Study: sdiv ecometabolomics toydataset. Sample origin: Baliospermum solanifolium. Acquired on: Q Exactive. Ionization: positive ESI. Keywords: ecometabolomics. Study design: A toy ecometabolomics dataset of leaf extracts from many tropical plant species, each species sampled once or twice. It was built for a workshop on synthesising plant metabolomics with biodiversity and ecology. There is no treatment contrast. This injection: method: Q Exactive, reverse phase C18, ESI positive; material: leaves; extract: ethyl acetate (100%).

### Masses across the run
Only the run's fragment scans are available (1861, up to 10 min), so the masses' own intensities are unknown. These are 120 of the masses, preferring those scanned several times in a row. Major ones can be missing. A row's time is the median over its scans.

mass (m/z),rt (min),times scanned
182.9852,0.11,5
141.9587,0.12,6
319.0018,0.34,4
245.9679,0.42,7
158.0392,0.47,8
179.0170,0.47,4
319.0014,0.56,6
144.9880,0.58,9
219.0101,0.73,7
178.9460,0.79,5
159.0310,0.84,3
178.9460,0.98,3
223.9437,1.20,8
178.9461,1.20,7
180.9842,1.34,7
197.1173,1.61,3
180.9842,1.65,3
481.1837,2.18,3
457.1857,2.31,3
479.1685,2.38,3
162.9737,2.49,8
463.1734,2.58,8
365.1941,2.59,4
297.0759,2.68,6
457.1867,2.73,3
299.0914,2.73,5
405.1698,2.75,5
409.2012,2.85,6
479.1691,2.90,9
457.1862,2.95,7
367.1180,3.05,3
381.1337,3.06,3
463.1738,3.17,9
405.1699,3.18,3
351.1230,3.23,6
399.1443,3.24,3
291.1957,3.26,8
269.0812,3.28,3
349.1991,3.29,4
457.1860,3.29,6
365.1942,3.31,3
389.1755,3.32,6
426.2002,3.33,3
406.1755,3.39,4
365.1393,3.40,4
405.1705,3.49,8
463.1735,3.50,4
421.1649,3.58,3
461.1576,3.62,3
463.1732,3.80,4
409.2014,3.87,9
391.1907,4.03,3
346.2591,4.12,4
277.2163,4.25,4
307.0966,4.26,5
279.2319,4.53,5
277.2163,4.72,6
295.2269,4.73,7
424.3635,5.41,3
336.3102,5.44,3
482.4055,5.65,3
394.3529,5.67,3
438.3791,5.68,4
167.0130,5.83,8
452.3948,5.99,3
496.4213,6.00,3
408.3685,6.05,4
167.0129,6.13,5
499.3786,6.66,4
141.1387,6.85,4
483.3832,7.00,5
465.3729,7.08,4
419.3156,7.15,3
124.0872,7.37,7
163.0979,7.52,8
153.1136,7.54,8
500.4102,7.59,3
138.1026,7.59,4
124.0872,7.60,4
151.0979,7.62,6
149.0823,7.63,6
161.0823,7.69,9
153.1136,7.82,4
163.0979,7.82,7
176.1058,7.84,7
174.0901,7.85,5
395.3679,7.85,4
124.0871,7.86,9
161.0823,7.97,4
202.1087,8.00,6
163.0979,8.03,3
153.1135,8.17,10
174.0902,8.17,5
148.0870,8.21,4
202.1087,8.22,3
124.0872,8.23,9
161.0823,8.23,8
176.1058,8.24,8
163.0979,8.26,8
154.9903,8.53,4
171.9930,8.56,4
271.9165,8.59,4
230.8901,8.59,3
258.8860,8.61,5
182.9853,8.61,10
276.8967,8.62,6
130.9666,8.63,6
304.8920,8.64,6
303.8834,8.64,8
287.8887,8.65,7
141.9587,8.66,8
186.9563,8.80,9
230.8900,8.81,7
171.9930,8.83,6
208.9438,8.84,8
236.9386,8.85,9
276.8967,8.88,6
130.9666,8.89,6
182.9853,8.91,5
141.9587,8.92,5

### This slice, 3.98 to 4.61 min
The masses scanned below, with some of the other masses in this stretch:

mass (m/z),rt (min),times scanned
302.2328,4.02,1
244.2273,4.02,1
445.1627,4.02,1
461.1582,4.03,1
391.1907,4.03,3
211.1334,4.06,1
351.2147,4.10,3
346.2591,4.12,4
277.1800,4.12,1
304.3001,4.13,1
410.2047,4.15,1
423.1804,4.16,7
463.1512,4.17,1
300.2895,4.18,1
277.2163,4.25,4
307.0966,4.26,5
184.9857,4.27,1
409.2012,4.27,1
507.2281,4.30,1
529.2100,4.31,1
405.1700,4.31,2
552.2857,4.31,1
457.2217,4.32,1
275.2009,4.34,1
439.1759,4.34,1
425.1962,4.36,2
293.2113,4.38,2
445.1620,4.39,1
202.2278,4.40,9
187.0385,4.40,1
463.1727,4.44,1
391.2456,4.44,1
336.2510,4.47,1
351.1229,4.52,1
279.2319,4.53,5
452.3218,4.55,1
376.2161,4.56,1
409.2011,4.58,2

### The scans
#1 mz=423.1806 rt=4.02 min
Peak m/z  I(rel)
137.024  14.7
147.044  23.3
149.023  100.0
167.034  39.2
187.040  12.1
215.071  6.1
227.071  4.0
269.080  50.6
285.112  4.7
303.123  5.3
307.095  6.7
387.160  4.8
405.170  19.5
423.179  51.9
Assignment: C25H27O6+; most likely C25H26O6 as [M+H]+. No structure assigned. (p = 0.84).
Fragment ions: 137.024 C7H5O3+; 147.044 C9H7O2+; 149.023 C8H5O3+; 167.034 C8H7O4+; 187.040 C11H7O3+; 215.071 C13H11O3+; 227.071 C14H11O3+; 303.123 C17H19O5+; 387.160 C25H23O4+ loss of 2 H2O; 405.170 C25H25O5+ loss of H2O; 423.179 C25H27O6+ (precursor)

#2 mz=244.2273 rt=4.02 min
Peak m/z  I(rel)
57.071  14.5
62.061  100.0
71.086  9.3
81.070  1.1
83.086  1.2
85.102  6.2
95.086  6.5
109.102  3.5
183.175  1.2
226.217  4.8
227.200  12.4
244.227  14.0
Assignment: N-lauroylethanolamine, CCCCCCCCCCCC(=O)NCCO or a close isomer (C14H29NO2, [M+H]+). (p = 0.93). Class: Organonitrogen compounds.
Fragment ions: 57.071 C4H9+; 62.061 C2H8NO+; 71.086 C5H11+; 85.102 C6H13+; 95.086 C7H11+; 226.217 C14H28NO+ loss of H2O; 244.227 C14H30NO2+ (precursor)

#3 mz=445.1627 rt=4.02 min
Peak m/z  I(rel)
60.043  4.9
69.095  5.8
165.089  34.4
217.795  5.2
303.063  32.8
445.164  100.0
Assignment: Best ion formula, uncertain: C25H26NaO6+. (p = 0.88).
Fragment ions: 165.089 C8H14NaO2+; 303.063 C17H12NaO4+; 445.164 C25H26NaO6+ (precursor)

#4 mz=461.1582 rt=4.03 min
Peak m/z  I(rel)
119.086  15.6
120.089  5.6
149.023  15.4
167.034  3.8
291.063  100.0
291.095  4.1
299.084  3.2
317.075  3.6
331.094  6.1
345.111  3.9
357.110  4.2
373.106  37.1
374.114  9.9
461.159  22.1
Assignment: C25H26NaO7+; most likely C25H26O7 as [M+Na]+. No structure assigned. Another ion of the same compound would help confirm this. (p = 0.77).
Fragment ions: 119.086 C9H11+; 149.023 C8H5O3+; 291.063 C16H12NaO4+; 331.094 C19H16NaO4+; 357.110 C21H18NaO4+; 373.106 C21H18NaO5+ loss of C4H8O2; 461.159 C25H26NaO7+ (precursor)

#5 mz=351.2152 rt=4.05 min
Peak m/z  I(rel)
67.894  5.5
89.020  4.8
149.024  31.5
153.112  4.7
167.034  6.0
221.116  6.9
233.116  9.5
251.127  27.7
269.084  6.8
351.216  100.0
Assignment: Best ion formula, uncertain: C18H32NaO5+. A better scan would help confirm this.

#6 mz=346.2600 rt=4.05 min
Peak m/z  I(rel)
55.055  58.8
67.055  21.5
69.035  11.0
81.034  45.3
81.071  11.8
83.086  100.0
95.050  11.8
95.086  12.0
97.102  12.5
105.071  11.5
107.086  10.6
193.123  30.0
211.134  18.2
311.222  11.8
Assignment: C18H36NO5+; most likely C18H32O5 as [M+NH4]+. No structure assigned. (p = 0.86).
Fragment ions: 55.055 C4H7+; 67.055 C5H7+; 69.035 C4H5O+; 81.034 C5H5O+; 81.071 C6H9+; 83.086 C6H11+; 95.050 C6H7O+; 95.086 C7H11+; 97.102 C7H13+; 105.071 C8H9+; 107.086 C8H11+; 311.222 C18H31O4+ loss of H2O + NH3

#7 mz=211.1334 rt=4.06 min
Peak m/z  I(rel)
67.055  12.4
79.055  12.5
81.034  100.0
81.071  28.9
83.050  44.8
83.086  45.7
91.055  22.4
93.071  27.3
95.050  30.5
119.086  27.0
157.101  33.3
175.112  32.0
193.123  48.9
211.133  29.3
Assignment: The ion is C12H19O3+. (p = 1.00).
Fragment ions: 67.055 C5H7+; 79.055 C6H7+; 81.034 C5H5O+; 81.071 C6H9+; 83.050 C5H7O+; 83.086 C6H11+; 91.055 C7H7+; 93.071 C7H9+; 95.050 C6H7O+; 119.086 C9H11+ loss of C3H8O3; 157.101 C12H13+ loss of 3 H2O; 175.112 C12H15O+ loss of 2 H2O; 193.123 C12H17O2+ loss of H2O; 211.133 C12H19O3+ (precursor)

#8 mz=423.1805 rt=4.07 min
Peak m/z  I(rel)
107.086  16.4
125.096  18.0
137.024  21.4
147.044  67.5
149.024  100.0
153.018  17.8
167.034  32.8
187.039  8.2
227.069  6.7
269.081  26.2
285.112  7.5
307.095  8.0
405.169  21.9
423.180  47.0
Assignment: C25H27O6+; most likely C25H26O6 as [M+H]+. No structure assigned. (p = 0.83).
Fragment ions: 107.086 C8H11+; 125.096 C8H13O+; 137.024 C7H5O3+; 147.044 C9H7O2+; 149.024 C8H5O3+; 153.018 C7H5O4+; 167.034 C8H7O4+; 187.039 C11H7O3+; 269.081 C16H13O4+; 285.112 C17H17O4+; 423.180 C25H27O6+ (precursor)

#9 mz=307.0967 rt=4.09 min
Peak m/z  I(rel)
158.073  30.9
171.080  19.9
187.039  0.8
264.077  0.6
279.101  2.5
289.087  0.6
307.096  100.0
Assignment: Best ion formula, uncertain: C19H15O4+. (p = 0.85).
Fragment ions: 158.073 C11H10O+•; 171.080 C12H11O+; 307.096 C19H15O4+ (precursor)

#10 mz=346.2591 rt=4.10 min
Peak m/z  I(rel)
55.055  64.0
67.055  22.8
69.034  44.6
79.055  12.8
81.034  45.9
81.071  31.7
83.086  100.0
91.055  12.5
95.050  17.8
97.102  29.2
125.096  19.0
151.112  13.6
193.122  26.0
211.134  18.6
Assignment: C18H36NO5+; most likely C18H32O5 as [M+NH4]+. No structure assigned. (p = 0.86).
Fragment ions: 55.055 C4H7+; 67.055 C5H7+; 69.034 C4H5O+; 79.055 C6H7+; 81.034 C5H5O+; 81.071 C6H9+; 83.086 C6H11+; 91.055 C7H7+; 95.050 C6H7O+; 97.102 C7H13+; 125.096 C8H13O+; 151.112 C10H15O+

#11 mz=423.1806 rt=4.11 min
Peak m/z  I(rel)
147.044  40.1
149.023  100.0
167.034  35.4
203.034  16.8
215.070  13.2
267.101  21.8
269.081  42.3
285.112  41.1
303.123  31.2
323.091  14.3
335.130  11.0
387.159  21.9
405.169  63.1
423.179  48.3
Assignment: C25H27O6+; most likely C25H26O6 as [M+H]+. No structure assigned. (p = 0.80).
Fragment ions: 147.044 C9H7O2+; 149.023 C8H5O3+; 167.034 C8H7O4+; 203.034 C11H7O4+; 269.081 C16H13O4+; 285.112 C17H17O4+; 303.123 C17H19O5+; 335.130 C21H19O4+ loss of C4H8O2; 387.159 C25H23O4+ loss of 2 H2O; 423.179 C25H27O6+ (precursor)

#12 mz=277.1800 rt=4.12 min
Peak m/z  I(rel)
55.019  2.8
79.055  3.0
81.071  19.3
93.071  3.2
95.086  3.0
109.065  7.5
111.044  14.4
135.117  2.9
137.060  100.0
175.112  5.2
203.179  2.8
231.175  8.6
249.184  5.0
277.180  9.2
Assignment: The ion is C17H25O3+. (p = 1.00).
Fragment ions: 81.071 C6H9+; 109.065 C7H9O+; 111.044 C6H7O2+; 137.060 C8H9O2+; 175.112 C12H15O+; 231.175 C16H23O+ loss of CH2O2; 277.180 C17H25O3+ (precursor)

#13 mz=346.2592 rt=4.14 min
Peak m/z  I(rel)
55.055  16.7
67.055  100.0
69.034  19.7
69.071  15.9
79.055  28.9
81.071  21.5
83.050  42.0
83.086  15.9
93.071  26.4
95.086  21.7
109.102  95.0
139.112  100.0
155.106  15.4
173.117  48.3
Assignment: C18H36NO5+; most likely C18H32O5 as [M+NH4]+. No structure assigned. (p = 0.98).
Fragment ions: 55.055 C4H7+; 67.055 C5H7+; 69.034 C4H5O+; 69.071 C5H9+; 79.055 C6H7+; 81.071 C6H9+; 83.050 C5H7O+; 83.086 C6H11+; 93.071 C7H9+; 95.086 C7H11+; 109.102 C8H13+; 139.112 C9H15O+; 155.106 C9H15O2+; 173.117 C9H17O3+

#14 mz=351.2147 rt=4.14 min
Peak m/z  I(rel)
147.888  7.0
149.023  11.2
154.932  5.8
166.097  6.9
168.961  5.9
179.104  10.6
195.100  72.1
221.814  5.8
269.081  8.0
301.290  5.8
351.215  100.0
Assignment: Comes out with scan 6, and together they fit one molecule, C18H32O5, as [M+NH4]+ there and [M+Na]+ here. So this ion is probably C18H32NaO5+.
Fragment ions: 179.104 C9H16NaO2+; 195.100 C9H16NaO3+; 351.215 C18H32NaO5+ (precursor)

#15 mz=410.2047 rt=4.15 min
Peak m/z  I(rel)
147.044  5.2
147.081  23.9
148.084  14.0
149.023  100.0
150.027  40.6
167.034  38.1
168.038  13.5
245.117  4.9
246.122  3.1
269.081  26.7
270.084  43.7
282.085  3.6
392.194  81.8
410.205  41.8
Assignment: The ion is C25H29O5+. The selected precursor is its M+1 isotope peak.

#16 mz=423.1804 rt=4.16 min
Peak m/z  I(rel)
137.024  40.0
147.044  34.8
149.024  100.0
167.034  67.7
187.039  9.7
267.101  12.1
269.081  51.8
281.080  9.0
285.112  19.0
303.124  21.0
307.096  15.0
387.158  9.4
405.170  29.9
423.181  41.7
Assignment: C25H27O6+; most likely C25H26O6 as [M+H]+. No structure assigned. (p = 0.84).
Fragment ions: 137.024 C7H5O3+; 147.044 C9H7O2+; 149.024 C8H5O3+; 167.034 C8H7O4+; 187.039 C11H7O3+; 269.081 C16H13O4+; 285.112 C17H17O4+; 303.124 C17H19O5+; 307.096 C19H15O4+; 405.170 C25H25O5+ loss of H2O; 423.181 C25H27O6+ (precursor)

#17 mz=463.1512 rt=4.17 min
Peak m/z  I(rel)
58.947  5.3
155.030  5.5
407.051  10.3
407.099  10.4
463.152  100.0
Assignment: Best ion formula, uncertain: C25H28KO6+. Another ion of the same compound would help confirm this.

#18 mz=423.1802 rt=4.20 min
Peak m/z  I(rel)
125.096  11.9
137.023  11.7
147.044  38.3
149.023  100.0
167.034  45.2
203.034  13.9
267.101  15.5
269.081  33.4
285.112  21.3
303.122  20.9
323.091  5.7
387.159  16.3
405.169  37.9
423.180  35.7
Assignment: C25H27O6+; most likely C25H26O6 as [M+H]+. No structure assigned. (p = 0.82).
Fragment ions: 125.096 C8H13O+; 137.023 C7H5O3+; 147.044 C9H7O2+; 149.023 C8H5O3+; 167.034 C8H7O4+; 203.034 C11H7O4+; 323.091 C19H15O5+; 423.180 C25H27O6+ (precursor)

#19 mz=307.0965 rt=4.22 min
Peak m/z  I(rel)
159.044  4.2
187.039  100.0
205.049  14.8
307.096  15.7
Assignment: C19H15O4+; most likely C19H14O4 as [M+H]+. No structure assigned. (p = 0.74).
Structure candidates for C19H14O4 [M+H]+, most likely first: Dehydrowarfarin, CC(=O)C=C(c1ccccc1)c1c(O)c2ccccc2oc1=O, p=11%; not listed, p=89%
Fragment ions: 159.044 C10H7O2+; 187.039 C11H7O3+; 205.049 C11H9O4+; 307.096 C19H15O4+ (precursor)

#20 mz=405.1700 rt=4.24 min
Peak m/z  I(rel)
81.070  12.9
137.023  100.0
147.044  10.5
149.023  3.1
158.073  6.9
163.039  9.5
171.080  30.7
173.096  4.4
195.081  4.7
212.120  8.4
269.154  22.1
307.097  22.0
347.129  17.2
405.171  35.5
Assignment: C25H25O5+; most likely C25H24O5 as [M+H]+. No structure assigned. (p = 0.80).
Fragment ions: 81.070 C6H9+; 137.023 C7H5O3+; 147.044 C9H7O2+; 163.039 C9H7O3+; 171.080 C12H11O+; 195.081 C14H11O+; 269.154 C18H21O2+; 307.097 C19H15O4+ loss of C6H10O; 347.129 C22H19O4+ loss of C3H6O; 405.171 C25H25O5+ (precursor)

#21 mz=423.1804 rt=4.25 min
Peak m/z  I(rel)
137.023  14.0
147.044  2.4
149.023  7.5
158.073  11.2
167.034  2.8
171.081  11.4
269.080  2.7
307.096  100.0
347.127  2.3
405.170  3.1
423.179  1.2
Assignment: The ion is C25H27O6+.

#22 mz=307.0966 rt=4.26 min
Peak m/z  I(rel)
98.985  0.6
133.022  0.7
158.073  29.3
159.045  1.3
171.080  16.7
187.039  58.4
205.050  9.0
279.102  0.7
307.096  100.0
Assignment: C19H15O4+; most likely C19H14O4 as [M+H]+. No structure assigned. (p = 0.70).
Structure candidates for C19H14O4 [M+H]+, most likely first: Dehydrowarfarin, CC(=O)C=C(c1ccccc1)c1c(O)c2ccccc2oc1=O, p=10%; not listed, p=90%
Fragment ions: 158.073 C11H10O+•; 171.080 C12H11O+; 187.039 C11H7O3+; 205.050 C11H9O4+; 307.096 C19H15O4+ (precursor)

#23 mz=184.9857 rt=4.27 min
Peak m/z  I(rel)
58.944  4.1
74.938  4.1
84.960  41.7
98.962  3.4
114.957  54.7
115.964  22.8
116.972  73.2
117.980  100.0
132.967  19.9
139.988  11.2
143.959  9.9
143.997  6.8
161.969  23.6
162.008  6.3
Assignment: Likely inorganic or metal-containing ion. (p = 0.80)

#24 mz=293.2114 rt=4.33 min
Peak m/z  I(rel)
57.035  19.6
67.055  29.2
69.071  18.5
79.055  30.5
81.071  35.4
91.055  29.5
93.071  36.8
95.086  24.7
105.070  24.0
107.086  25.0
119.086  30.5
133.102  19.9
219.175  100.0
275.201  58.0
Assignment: The ion is C18H29O3+. (p = 1.00).
Fragment ions: 57.035 C3H5O+; 67.055 C5H7+; 69.071 C5H9+; 79.055 C6H7+; 81.071 C6H9+; 91.055 C7H7+; 93.071 C7H9+; 95.086 C7H11+; 105.070 C8H9+; 107.086 C8H11+; 119.086 C9H11+; 133.102 C10H13+; 219.175 C15H23O+ loss of C3H6O2; 275.201 C18H27O2+ loss of H2O

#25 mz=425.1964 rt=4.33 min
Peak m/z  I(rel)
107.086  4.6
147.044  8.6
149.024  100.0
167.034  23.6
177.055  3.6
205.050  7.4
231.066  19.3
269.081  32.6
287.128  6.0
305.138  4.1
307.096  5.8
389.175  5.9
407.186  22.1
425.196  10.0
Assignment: The ion is C25H29O6+. (p = 1.00).
Fragment ions: 107.086 C8H11+; 147.044 C9H7O2+; 149.024 C8H5O3+; 167.034 C8H7O4+; 205.050 C11H9O4+; 231.066 C13H11O4+; 269.081 C16H13O4+; 287.128 C17H19O4+; 305.138 C17H21O5+; 389.175 C25H25O4+ loss of 2 H2O; 407.186 C25H27O5+ loss of H2O; 425.196 C25H29O6+ (precursor)

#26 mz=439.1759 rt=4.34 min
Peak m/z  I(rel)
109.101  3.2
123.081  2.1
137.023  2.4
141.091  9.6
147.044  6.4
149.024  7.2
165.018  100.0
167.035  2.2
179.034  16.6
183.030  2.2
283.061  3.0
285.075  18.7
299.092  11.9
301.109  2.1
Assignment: Best ion formula, uncertain: C25H27O7+. (p = 0.77).
Fragment ions: 141.091 C8H13O2+; 147.044 C9H7O2+; 149.024 C8H5O3+; 165.018 C8H5O4+; 179.034 C9H7O4+; 299.092 C17H15O5+

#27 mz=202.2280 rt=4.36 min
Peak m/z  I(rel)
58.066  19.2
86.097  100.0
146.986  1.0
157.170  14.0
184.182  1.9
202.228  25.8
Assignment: The ion is C11H28N3+. (p = 1.00). Class: Organonitrogen compounds.
Structure candidates for C11H27N3 [M+H]+, most likely first: 2,6,10-Trimethyl-2,6,10-triazaundecane, CN(C)CCCN(C)CCCN(C)C, p=51%; not listed, p=49%
Fragment ions: 58.066 C3H8N+; 86.097 C5H12N+; 157.170 C9H21N2+ loss of C2H7N; 202.228 C11H28N3+ (precursor)

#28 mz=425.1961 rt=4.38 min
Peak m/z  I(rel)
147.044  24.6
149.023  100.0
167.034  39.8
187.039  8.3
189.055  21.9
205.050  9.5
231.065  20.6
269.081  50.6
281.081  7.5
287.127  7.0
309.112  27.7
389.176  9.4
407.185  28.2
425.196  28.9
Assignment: C25H29O6+; most likely C25H28O6 as [M+H]+. No structure assigned. (p = 0.89).
Structure candidates for C25H28O6 [M+H]+, most likely first: C=C(C)C1CCC(C)(C(O)Cc2c(O)ccc(C(=O)C=Cc3ccc(O)cc3)c2O)O1, p=6%; C=C(C)C(O)CCC1(C)Oc2ccc3c(c2CC1O)OC(c1ccc(O)cc1)CC3=O (in silico), p=4%; not listed, p=90%
Fragment ions: 147.044 C9H7O2+; 149.023 C8H5O3+; 167.034 C8H7O4+; 187.039 C11H7O3+; 189.055 C11H9O3+; 205.050 C11H9O4+; 231.065 C13H11O4+; 389.176 C25H25O4+ loss of 2 H2O; 425.196 C25H29O6+ (precursor)

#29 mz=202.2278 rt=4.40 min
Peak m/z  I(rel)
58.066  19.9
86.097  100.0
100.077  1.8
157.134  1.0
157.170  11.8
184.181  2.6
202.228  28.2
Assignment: The ion is C11H28N3+. (p = 1.00). Class: Organonitrogen compounds.
Structure candidates for C11H27N3 [M+H]+, most likely first: 2,6,10-Trimethyl-2,6,10-triazaundecane, CN(C)CCCN(C)CCCN(C)C, p=51%; not listed, p=49%
Fragment ions: 58.066 C3H8N+; 86.097 C5H12N+; 157.170 C9H21N2+ loss of C2H7N; 202.228 C11H28N3+ (precursor)

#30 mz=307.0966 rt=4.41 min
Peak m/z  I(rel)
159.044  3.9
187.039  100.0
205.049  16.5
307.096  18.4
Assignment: The ion is C19H15O4+. Possibly formed in the source. (p = 0.99).
Fragment ions: 187.039 C11H7O3+; 205.049 C11H9O4+; 307.096 C19H15O4+ (precursor)

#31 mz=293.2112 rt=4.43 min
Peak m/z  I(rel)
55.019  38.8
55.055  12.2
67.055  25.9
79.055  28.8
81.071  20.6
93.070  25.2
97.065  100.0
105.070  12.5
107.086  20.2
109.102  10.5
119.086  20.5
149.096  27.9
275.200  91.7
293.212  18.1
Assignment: C18H29O3+; most likely C18H28O3 as [M+H]+. No structure assigned. (p = 0.78).
Fragment ions: 55.019 C3H3O+; 55.055 C4H7+; 67.055 C5H7+; 79.055 C6H7+; 81.071 C6H9+; 93.070 C7H9+; 97.065 C6H9O+; 105.070 C8H9+; 107.086 C8H11+; 109.102 C8H13+; 119.086 C9H11+; 149.096 C10H13O+; 293.212 C18H29O3+ (precursor)

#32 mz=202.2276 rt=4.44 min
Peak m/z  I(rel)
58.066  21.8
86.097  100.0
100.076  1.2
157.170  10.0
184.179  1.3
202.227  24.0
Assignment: The ion is C11H28N3+. (p = 1.00). Class: Organonitrogen compounds.
Structure candidates for C11H27N3 [M+H]+, most likely first: 2,6,10-Trimethyl-2,6,10-triazaundecane, CN(C)CCCN(C)CCCN(C)C, p=51%; not listed, p=49%
Fragment ions: 58.066 C3H8N+; 86.097 C5H12N+; 157.170 C9H21N2+ loss of C2H7N; 202.227 C11H28N3+ (precursor)

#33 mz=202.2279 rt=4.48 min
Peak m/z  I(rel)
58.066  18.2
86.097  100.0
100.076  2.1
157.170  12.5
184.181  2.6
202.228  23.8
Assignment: The ion is C11H28N3+. (p = 1.00). Class: Organonitrogen compounds.
Structure candidates for C11H27N3 [M+H]+, most likely first: 2,6,10-Trimethyl-2,6,10-triazaundecane, CN(C)CCCN(C)CCCN(C)C, p=51%; not listed, p=49%
Fragment ions: 58.066 C3H8N+; 86.097 C5H12N+; 157.170 C9H21N2+ loss of C2H7N; 202.228 C11H28N3+ (precursor)

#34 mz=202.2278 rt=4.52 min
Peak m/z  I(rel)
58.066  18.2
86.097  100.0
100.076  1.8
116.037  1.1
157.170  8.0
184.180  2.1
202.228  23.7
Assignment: The ion is C11H28N3+. (p = 1.00). Class: Organonitrogen compounds.
Structure candidates for C11H27N3 [M+H]+, most likely first: 2,6,10-Trimethyl-2,6,10-triazaundecane, CN(C)CCCN(C)CCCN(C)C, p=51%; not listed, p=49%
Fragment ions: 58.066 C3H8N+; 86.097 C5H12N+; 157.170 C9H21N2+ loss of C2H7N; 202.228 C11H28N3+ (precursor)

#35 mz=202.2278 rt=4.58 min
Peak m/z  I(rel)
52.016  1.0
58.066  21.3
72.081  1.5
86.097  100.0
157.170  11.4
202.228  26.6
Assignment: The ion is C11H28N3+. (p = 1.00). Class: Organonitrogen compounds.
Structure candidates for C11H27N3 [M+H]+, most likely first: 2,6,10-Trimethyl-2,6,10-triazaundecane, CN(C)CCCN(C)CCCN(C)C, p=51%; not listed, p=49%
Fragment ions: 58.066 C3H8N+; 86.097 C5H12N+; 157.170 C9H21N2+ loss of C2H7N; 202.228 C11H28N3+ (precursor)

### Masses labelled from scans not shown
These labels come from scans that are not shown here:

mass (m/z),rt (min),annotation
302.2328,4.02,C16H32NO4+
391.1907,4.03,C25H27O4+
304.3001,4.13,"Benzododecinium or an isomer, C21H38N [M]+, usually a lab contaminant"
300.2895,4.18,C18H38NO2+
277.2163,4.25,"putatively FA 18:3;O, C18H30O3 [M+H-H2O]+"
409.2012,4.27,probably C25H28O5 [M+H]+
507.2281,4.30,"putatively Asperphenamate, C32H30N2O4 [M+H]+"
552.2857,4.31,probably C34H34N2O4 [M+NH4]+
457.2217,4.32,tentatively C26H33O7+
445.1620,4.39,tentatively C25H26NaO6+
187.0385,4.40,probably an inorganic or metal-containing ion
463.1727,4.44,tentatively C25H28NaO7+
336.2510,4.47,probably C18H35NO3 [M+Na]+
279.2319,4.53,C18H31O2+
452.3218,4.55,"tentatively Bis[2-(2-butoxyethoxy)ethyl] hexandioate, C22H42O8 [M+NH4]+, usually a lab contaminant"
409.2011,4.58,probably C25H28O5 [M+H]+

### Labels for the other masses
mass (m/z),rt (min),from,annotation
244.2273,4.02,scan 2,"N-lauroylethanolamine or an isomer, C14H29NO2 [M+H]+"
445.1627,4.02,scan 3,tentatively C25H26NaO6+
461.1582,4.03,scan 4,probably C25H26O7 [M+Na]+
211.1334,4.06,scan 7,C12H19O3+
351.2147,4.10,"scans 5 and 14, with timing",probably [M+Na]+ of the molecule that gives 346.2591 (C18H32O5)
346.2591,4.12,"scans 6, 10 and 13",probably C18H32O5 [M+NH4]+
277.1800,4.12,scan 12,C17H25O3+
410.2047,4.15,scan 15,perhaps an isotope peak of C25H29O5+
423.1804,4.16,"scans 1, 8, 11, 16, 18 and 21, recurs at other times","probably C25H26O6 [M+H]+ (perhaps background, or a peak's tail)"
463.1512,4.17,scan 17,tentatively C25H28KO6+
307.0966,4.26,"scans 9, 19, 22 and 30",probably C19H14O4 [M+H]+
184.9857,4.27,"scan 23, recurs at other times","probably an inorganic or metal-containing ion (perhaps background, or a peak's tail)"
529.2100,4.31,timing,probably [M+Na]+ of the molecule that gives 507.2281 (putatively Asperphenamate)
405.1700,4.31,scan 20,probably C25H24O5 [M+H]+
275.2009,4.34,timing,probably [M+H-H2O]+ of the molecule that gives 293.2113 (C18H28O3)
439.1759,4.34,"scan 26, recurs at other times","tentatively C25H27O7+ (perhaps background, or a peak's tail)"
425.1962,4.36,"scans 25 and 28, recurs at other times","probably C25H28O6 [M+H]+ (perhaps background, or a peak's tail)"
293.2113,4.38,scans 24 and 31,probably C18H28O3 [M+H]+
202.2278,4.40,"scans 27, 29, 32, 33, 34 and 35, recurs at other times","C11H28N3+ (perhaps background, or a peak's tail)"
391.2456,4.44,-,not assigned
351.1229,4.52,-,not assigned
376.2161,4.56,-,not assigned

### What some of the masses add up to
- At 4.12 min, 2 masses probably come from one molecule, C18H32O5: 346.2591 [M+NH4]+ and 351.2147 [M+Na]+.
- At 4.30 min, 2 masses probably come from one molecule, putatively Asperphenamate (C32H30N2O4): 507.2281 [M+H]+ and 529.2100 [M+Na]+.
- At 4.38 min, 2 masses probably come from one molecule, C18H28O3: 293.2113 [M+H]+ and 275.2009 [M+H-H2O]+.